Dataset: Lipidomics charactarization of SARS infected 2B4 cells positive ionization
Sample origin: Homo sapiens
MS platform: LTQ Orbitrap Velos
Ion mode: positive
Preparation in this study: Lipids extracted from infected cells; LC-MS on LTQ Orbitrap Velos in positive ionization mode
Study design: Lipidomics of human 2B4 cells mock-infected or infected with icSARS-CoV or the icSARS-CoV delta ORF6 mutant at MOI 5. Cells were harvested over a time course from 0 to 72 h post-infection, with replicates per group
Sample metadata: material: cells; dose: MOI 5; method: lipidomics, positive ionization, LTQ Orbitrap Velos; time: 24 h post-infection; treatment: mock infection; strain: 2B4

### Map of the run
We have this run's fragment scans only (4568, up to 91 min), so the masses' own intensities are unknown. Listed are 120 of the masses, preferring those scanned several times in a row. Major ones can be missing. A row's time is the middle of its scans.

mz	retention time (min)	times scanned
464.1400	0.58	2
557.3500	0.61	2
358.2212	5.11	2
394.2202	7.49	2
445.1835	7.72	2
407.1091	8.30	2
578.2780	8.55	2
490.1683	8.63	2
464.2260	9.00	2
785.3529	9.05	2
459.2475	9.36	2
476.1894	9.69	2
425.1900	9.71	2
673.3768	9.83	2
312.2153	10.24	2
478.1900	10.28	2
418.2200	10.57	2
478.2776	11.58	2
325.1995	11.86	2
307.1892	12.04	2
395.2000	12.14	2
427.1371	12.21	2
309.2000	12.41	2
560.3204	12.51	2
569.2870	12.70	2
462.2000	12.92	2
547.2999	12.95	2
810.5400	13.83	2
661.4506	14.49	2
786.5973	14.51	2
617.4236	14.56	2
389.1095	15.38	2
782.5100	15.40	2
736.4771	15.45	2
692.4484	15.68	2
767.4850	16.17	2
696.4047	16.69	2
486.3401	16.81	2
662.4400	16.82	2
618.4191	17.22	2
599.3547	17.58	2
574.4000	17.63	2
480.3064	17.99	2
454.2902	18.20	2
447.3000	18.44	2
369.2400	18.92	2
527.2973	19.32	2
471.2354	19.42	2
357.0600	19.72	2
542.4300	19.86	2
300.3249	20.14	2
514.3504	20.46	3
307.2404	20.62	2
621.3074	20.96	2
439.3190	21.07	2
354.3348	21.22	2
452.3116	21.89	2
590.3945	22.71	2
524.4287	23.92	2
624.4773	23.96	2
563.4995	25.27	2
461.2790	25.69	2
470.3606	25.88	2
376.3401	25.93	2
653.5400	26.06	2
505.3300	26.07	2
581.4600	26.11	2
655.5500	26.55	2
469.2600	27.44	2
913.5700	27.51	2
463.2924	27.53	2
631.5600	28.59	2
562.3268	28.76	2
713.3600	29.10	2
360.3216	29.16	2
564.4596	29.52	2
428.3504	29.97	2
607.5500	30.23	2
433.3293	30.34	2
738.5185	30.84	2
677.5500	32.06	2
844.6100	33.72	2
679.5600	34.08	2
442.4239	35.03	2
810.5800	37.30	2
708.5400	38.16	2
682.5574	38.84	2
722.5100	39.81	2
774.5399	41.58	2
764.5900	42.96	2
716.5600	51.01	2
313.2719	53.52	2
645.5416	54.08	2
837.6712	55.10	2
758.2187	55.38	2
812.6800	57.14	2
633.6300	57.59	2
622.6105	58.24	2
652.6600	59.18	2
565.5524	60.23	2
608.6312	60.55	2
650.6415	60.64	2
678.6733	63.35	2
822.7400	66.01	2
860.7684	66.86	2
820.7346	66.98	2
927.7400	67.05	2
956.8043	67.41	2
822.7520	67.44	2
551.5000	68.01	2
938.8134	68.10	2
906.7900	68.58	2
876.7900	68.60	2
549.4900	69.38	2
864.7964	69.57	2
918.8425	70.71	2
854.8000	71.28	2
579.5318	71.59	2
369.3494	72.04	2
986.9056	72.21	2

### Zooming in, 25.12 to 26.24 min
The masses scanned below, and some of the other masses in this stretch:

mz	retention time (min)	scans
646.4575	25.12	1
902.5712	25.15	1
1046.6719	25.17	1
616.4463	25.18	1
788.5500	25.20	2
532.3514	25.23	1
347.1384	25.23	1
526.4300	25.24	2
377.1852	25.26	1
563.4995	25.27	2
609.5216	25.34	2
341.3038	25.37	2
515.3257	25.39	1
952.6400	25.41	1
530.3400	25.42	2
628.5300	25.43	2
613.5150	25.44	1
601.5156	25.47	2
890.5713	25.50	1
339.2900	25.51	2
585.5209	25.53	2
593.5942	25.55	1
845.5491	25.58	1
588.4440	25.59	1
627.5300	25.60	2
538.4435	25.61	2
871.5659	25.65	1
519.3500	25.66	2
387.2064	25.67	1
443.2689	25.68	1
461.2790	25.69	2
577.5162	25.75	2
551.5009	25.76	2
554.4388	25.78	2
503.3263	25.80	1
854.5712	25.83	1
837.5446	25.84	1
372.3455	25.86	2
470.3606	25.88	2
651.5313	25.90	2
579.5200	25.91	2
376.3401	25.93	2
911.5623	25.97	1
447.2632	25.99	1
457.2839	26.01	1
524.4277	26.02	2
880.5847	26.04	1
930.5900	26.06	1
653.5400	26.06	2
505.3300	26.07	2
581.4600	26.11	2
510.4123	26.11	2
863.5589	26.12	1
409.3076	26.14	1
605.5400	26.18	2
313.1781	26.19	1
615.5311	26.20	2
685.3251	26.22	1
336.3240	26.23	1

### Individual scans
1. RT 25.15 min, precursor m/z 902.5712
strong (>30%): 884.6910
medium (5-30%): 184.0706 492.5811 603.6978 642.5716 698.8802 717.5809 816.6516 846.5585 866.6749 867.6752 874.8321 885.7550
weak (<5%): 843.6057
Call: Ion formula probably C47H85NO13P+. This ion alone may not settle the call. Much of the strong signal is not assigned to this ion.

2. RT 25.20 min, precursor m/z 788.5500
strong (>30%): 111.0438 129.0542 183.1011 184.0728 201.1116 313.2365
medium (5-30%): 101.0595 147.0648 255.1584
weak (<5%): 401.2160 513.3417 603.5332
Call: Low-mass fragments fit 147.0648 C6H11O4+, 129.0542 C6H9O3+, 111.0438 C6H7O2+, 101.0595 C5H9O2+. No confident formula. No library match.

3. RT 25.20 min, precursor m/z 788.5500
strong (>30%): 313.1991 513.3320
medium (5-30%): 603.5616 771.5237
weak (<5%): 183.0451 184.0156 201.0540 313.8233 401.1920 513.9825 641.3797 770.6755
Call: Ion formula probably C42H78NO12+. A better scan would help confirm this.

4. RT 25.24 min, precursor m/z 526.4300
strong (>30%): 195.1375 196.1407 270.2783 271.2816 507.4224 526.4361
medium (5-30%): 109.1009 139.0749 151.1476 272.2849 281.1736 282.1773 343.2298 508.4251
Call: Low-mass fragments fit 151.1476 C11H19+, 109.1009 C8H13+. No confident formula. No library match.

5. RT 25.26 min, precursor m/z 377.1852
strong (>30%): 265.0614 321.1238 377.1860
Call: Ion formula probably C21H30O4P+. Confidence 0.65. Class: Organic phosphoric acids and derivatives.
Candidates for C21H29O4P [M+H]+, with the chance of each:
  bis(4-tert-butylphenyl) methyl phosphate, COP(=O)(Oc1ccc(C(C)(C)C)cc1)Oc1ccc(C(C)(C)C)cc1 0.21
  bis(2-tert-butylphenyl) methyl phosphate, COP(=O)(Oc1ccccc1C(C)(C)C)Oc1ccccc1C(C)(C)C 0.04
  other 0.75
Peak formulas, by exact mass:
  377.1860: C21H30O4P+ (precursor)
  321.1238: C17H22O4P+ (loss of C4H8)
  265.0614: C13H14O4P+

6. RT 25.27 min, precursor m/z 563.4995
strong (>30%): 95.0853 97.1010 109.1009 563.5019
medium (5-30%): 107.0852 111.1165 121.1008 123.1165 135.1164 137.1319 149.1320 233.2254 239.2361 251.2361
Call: Ion formula probably C36H67O4+.
Peak formulas, by exact mass:
  563.5019: C36H67O4+ (precursor)
  251.2361: C17H31O+
  239.2361: C16H31O+
  233.2254: C17H29+
  149.1320: C11H17+
  137.1319: C10H17+
  135.1164: C10H15+
  123.1165: C9H15+
  121.1008: C9H13+
  111.1165: C8H15+
  109.1009: C8H13+
  107.0852: C8H11+
  97.1010: C7H13+
  95.0853: C7H11+

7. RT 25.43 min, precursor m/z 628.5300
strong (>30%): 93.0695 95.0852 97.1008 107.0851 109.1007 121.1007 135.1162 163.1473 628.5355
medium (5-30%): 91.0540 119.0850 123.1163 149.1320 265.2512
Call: Low-mass fragments fit 163.1473 C12H19+, 149.1320 C11H17+, 135.1162 C10H15+, 123.1163 C9H15+, 121.1007 C9H13+, 119.0850 C9H11+, 109.1007 C8H13+, 107.0851 C8H11+, 97.1008 C7H13+, 95.0852 C7H11+, 93.0695 C7H9+, 91.0540 C7H7+. Commonly read as 91.0540 (benzyl or tropylium), though other structures fit. Ranked ion formulas (unconfirmed): C37H74NO4S+, score 0.38. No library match.

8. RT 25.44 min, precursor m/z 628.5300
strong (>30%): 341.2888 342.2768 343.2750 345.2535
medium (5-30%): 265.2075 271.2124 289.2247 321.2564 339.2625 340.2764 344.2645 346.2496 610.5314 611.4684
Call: Composition C40H70NO4+; not identified further. A better scan would help confirm this.

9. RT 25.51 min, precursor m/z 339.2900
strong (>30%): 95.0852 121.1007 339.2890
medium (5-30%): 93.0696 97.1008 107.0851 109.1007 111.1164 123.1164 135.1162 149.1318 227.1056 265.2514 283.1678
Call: Ion formula probably C21H39O3+. Confidence 0.79.
Peak formulas, by exact mass:
  339.2890: C21H39O3+ (precursor)
  265.2514: C18H33O+ (loss of C3H6O2)
  149.1318: C11H17+
  135.1162: C10H15+
  123.1164: C9H15+
  121.1007: C9H13+
  111.1164: C8H15+
  109.1007: C8H13+
  107.0851: C8H11+
  97.1008: C7H13+
  95.0852: C7H11+
  93.0696: C7H9+

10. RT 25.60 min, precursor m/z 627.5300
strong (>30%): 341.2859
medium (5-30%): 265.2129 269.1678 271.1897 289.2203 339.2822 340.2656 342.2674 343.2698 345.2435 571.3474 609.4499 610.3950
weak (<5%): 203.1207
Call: Composition C41H71O4+; not identified further. A better scan would help confirm this.

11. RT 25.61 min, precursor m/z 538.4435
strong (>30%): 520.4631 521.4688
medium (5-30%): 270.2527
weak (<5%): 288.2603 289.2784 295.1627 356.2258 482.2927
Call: Ion formula probably C32H60NO5+. A better scan would help confirm this. Much of the strong signal is not assigned to this ion.

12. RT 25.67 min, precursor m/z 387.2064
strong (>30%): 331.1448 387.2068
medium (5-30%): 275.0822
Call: Ion C24H32ClO2+, likely [M+H]+ of C24H31ClO2; structure open. A better scan would help confirm this. Confidence 0.70.
Candidates for C24H31ClO2 [M+H]+, with the chance of each:
  CC(C)(C)C1=CC(=C2C=C(C(C)(C)C)C(=O)C(C(C)(C)C)=C2)C=C(Cl)C1=O 0.31
  other 0.69
Peak formulas, by exact mass:
  387.2068: C24H32ClO2+ (precursor)
  331.1448: C20H24ClO2+ (loss of C4H8)
  275.0822: C16H16ClO2+

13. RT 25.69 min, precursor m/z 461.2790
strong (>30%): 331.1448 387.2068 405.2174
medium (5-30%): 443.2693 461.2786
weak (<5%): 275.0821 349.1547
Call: Mass differences fit H2O to 443.2693, C4H8 to 405.2174. Ranked ion formulas (unconfirmed): C27H42O4P+, score 0.56. Top candidate: [M+H]+ of C27H41O4P. Assuming C27H42O4P+: peaks explained: 443.2693 C27H40O3P+, 405.2174 C23H34O4P+, 387.2068 C23H32O3P+, 331.1448 C19H24O3P+, 275.0821 C15H16O3P+. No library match.

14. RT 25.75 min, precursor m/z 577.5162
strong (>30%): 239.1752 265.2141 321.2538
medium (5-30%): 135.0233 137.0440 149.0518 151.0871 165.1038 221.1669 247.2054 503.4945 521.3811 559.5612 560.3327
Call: Ion C37H69O4+, likely [M+H-H2O]+ of C37H70O5; structure open. Confidence 0.88. Class: Glycerolipids. A better scan would help confirm this.
Peak formulas, by exact mass:
  265.2141: C17H29O2+
  247.2054: C17H27O+

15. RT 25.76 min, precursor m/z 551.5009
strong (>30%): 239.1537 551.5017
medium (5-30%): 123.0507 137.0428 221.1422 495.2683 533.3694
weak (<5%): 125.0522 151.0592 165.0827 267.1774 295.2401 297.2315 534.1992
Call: Composition C35H67O4+; not identified further. A better scan would help confirm this.

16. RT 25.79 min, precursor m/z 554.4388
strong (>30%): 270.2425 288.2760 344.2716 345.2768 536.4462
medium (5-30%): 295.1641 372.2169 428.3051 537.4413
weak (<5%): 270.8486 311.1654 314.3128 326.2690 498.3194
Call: Ion formula probably C32H60NO6+. A better scan would help confirm this. Much of the strong signal is not assigned to this ion.

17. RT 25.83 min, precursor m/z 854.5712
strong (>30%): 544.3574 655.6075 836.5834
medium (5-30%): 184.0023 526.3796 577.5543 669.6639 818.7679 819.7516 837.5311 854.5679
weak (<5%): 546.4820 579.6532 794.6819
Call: Ion formula probably C43H85NO13P+. A better scan would help confirm this. Confidence 0.72.
Peak formulas, by exact mass:
  854.5679: C43H85NO13P+ (precursor)
  577.5543: C38H73O3+
  544.3574: C25H55NO9P+

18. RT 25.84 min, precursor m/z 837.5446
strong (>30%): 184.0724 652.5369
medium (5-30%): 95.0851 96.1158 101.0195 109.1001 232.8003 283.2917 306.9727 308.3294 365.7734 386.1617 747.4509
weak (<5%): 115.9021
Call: Low-mass fragments fit 109.1001 C8H13+, 95.0851 C7H11+. No confident formula. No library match.

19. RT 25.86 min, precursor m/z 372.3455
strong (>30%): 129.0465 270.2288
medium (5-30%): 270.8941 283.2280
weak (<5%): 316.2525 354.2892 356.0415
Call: Ion formula probably C22H46NO3+. A better scan would help confirm this. Much of the strong signal is not assigned to this ion.

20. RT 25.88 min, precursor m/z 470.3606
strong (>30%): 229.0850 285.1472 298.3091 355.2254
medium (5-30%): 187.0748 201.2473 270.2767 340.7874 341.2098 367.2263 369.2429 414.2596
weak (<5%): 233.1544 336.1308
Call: Composition C30H48NO3+; not identified further. A better scan would help confirm this. Confidence 0.96.
Peak formulas, by exact mass:
  355.2254: C23H31O3+
  341.2098: C22H29O3+
  298.3091: C19H40NO+
  285.1472: C18H21O3+
  229.0850: C14H13O3+
  187.0748: C12H11O2+

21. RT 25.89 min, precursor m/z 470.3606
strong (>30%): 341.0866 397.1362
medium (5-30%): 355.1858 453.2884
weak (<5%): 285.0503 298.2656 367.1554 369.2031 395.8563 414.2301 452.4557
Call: Composition C30H48NO3+; not identified further. A better scan would help confirm this. Much of the strong signal is not assigned to this ion.

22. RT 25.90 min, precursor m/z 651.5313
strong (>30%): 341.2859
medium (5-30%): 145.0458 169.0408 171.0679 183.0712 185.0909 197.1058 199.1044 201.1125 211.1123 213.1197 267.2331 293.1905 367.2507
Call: Composition C43H71O4+; not identified further. A better scan would help confirm this.

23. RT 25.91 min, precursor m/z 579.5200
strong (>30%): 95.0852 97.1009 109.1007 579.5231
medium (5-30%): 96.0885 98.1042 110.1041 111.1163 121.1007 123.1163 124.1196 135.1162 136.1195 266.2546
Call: Low-mass fragments fit 135.1162 C10H15+, 123.1163 C9H15+, 121.1007 C9H13+, 111.1163 C8H15+, 109.1007 C8H13+, 97.1009 C7H13+, 95.0852 C7H11+. No confident formula. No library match.

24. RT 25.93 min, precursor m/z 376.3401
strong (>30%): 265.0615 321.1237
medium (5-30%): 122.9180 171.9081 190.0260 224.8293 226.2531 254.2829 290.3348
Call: Ion formula probably C21H46NO4+. A better scan would help confirm this. Much of the strong signal is not assigned to this ion.

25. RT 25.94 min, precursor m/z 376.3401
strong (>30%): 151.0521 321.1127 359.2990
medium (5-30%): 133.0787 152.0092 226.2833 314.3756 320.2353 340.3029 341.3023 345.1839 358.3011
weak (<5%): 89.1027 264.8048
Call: Ion formula probably C21H46NO4+. A better scan would help confirm this. Much of the strong signal is not assigned to this ion.

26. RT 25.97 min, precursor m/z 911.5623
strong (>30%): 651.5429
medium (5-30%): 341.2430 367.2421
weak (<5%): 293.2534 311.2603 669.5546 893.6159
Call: A weak lead: PI 40:6, C49H83O13P, [M+H]+. A better scan would help confirm this. Confidence 0.66.
Peak formulas, by exact mass:
  669.5546: C40H78O5P+
  651.5429: C40H76O4P+
  367.2421: C28H31+
  341.2430: C16H38O5P+

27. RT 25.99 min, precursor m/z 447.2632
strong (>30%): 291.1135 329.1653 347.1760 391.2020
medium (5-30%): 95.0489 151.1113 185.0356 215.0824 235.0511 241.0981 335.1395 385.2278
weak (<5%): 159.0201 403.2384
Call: Ion formula probably C26H40O4P+. Confidence 0.56.
Peak formulas, by exact mass:
  403.2384: C24H36O3P+ (loss of C2H4O)
  391.2020: C22H32O4P+ (loss of C4H8)
  347.1760: C20H28O3P+
  335.1395: C18H24O4P+
  291.1135: C16H20O3P+
  241.0981: C12H18O3P+
  235.0511: C12H12O3P+
  215.0824: C10H16O3P+
  185.0356: C8H10O3P+
  159.0201: C6H8O3P+
  151.1113: C10H15O+
  95.0489: C6H7O+

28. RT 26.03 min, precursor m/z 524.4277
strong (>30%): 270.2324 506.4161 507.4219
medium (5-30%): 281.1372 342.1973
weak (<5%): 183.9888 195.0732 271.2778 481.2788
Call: Ion formula probably C31H58NO5+. A better scan would help confirm this.

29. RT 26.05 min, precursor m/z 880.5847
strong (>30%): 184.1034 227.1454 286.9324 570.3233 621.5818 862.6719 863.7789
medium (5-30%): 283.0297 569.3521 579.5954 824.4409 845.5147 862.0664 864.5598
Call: Ion formula probably C45H87NO13P+. A better scan would help confirm this.

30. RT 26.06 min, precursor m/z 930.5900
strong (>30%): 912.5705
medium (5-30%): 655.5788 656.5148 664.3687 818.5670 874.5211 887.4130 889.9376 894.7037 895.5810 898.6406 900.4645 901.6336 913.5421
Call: A weak lead: PI 40:6, C49H83O13P, [M+NH4]+. The selected precursor is its M+2 isotope peak. Confidence 0.56.

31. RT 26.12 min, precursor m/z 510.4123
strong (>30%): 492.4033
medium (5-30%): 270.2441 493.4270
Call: Ion formula probably C30H56NO5+. Confidence 0.81.
Peak formulas, by exact mass:
  492.4033: C30H54NO4+ (loss of H2O)

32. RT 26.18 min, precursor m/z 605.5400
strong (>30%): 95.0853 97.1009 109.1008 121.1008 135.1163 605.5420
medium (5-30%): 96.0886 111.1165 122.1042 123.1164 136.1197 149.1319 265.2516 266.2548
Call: Ion formula probably C39H71O4+.

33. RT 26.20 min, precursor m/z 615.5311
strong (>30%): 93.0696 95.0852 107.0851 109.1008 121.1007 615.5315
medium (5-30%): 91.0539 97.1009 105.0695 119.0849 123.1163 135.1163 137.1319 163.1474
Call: Ion formula probably C40H71O4+. Confidence 0.87.
Peak formulas, by exact mass:
  615.5315: C40H71O4+ (precursor)
  163.1474: C12H19+
  137.1319: C10H17+
  135.1163: C10H15+
  123.1163: C9H15+
  121.1007: C9H13+
  119.0849: C9H11+
  109.1008: C8H13+
  107.0851: C8H11+
  105.0695: C8H9+
  97.1009: C7H13+
  95.0852: C7H11+
  93.0696: C7H9+
  91.0539: C7H7+

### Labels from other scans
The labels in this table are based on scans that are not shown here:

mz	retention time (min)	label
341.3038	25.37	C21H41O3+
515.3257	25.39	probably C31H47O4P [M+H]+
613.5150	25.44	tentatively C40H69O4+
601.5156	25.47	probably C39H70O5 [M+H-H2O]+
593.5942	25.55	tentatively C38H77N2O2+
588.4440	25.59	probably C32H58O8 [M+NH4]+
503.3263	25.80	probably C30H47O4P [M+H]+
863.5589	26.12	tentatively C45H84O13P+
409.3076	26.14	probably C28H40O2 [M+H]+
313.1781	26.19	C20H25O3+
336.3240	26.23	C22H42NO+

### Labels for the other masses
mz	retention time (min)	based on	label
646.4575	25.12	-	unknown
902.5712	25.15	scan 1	tentatively C47H85NO13P+ (the spectrum may be mixed)
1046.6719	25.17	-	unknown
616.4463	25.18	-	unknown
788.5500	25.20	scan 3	tentatively C42H78NO12+
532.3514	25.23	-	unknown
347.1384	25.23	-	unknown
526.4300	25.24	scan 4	unknown
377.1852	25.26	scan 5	tentatively C21H30O4P+
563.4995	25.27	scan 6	tentatively C36H67O4+
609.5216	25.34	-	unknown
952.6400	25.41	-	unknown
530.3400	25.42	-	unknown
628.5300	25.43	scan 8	probably C40H70NO4+
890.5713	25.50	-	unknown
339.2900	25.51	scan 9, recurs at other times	tentatively C21H39O3+ (perhaps background, or a peak's tail)
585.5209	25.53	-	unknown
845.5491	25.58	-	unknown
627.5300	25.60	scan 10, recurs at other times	probably C41H71O4+ (perhaps background, or a peak's tail)
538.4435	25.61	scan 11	tentatively C32H60NO5+ (the spectrum may be mixed)
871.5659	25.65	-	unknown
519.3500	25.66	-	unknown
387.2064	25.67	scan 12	probably C24H31ClO2 [M+H]+
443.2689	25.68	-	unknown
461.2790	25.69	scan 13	unknown
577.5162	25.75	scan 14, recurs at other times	probably C37H70O5 [M+H-H2O]+ (perhaps background, or a peak's tail)
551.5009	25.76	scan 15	probably C35H67O4+
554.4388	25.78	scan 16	tentatively C32H60NO6+ (the spectrum may be mixed)
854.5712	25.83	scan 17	tentatively C43H85NO13P+
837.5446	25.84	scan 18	unknown
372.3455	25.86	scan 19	tentatively C22H46NO3+ (the spectrum may be mixed)
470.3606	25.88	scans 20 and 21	probably C30H48NO3+
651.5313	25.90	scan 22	probably C43H71O4+
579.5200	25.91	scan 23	unknown
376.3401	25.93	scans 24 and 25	tentatively C21H46NO4+ (the spectrum may be mixed)
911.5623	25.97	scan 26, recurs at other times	tentatively PI 40:6, C49H83O13P [M+H]+ (perhaps background, or a peak's tail)
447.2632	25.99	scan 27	tentatively C26H40O4P+
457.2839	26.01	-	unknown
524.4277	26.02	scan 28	tentatively C31H58NO5+
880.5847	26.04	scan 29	tentatively C45H87NO13P+
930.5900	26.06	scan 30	perhaps an isotope peak of C49H87NO13P+
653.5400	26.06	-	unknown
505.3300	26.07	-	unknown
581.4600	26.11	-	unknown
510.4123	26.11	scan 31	tentatively C30H56NO5+
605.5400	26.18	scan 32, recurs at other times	perhaps an isotope peak of C39H71O4+ (perhaps background, or a peak's tail)
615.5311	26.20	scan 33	tentatively C40H71O4+
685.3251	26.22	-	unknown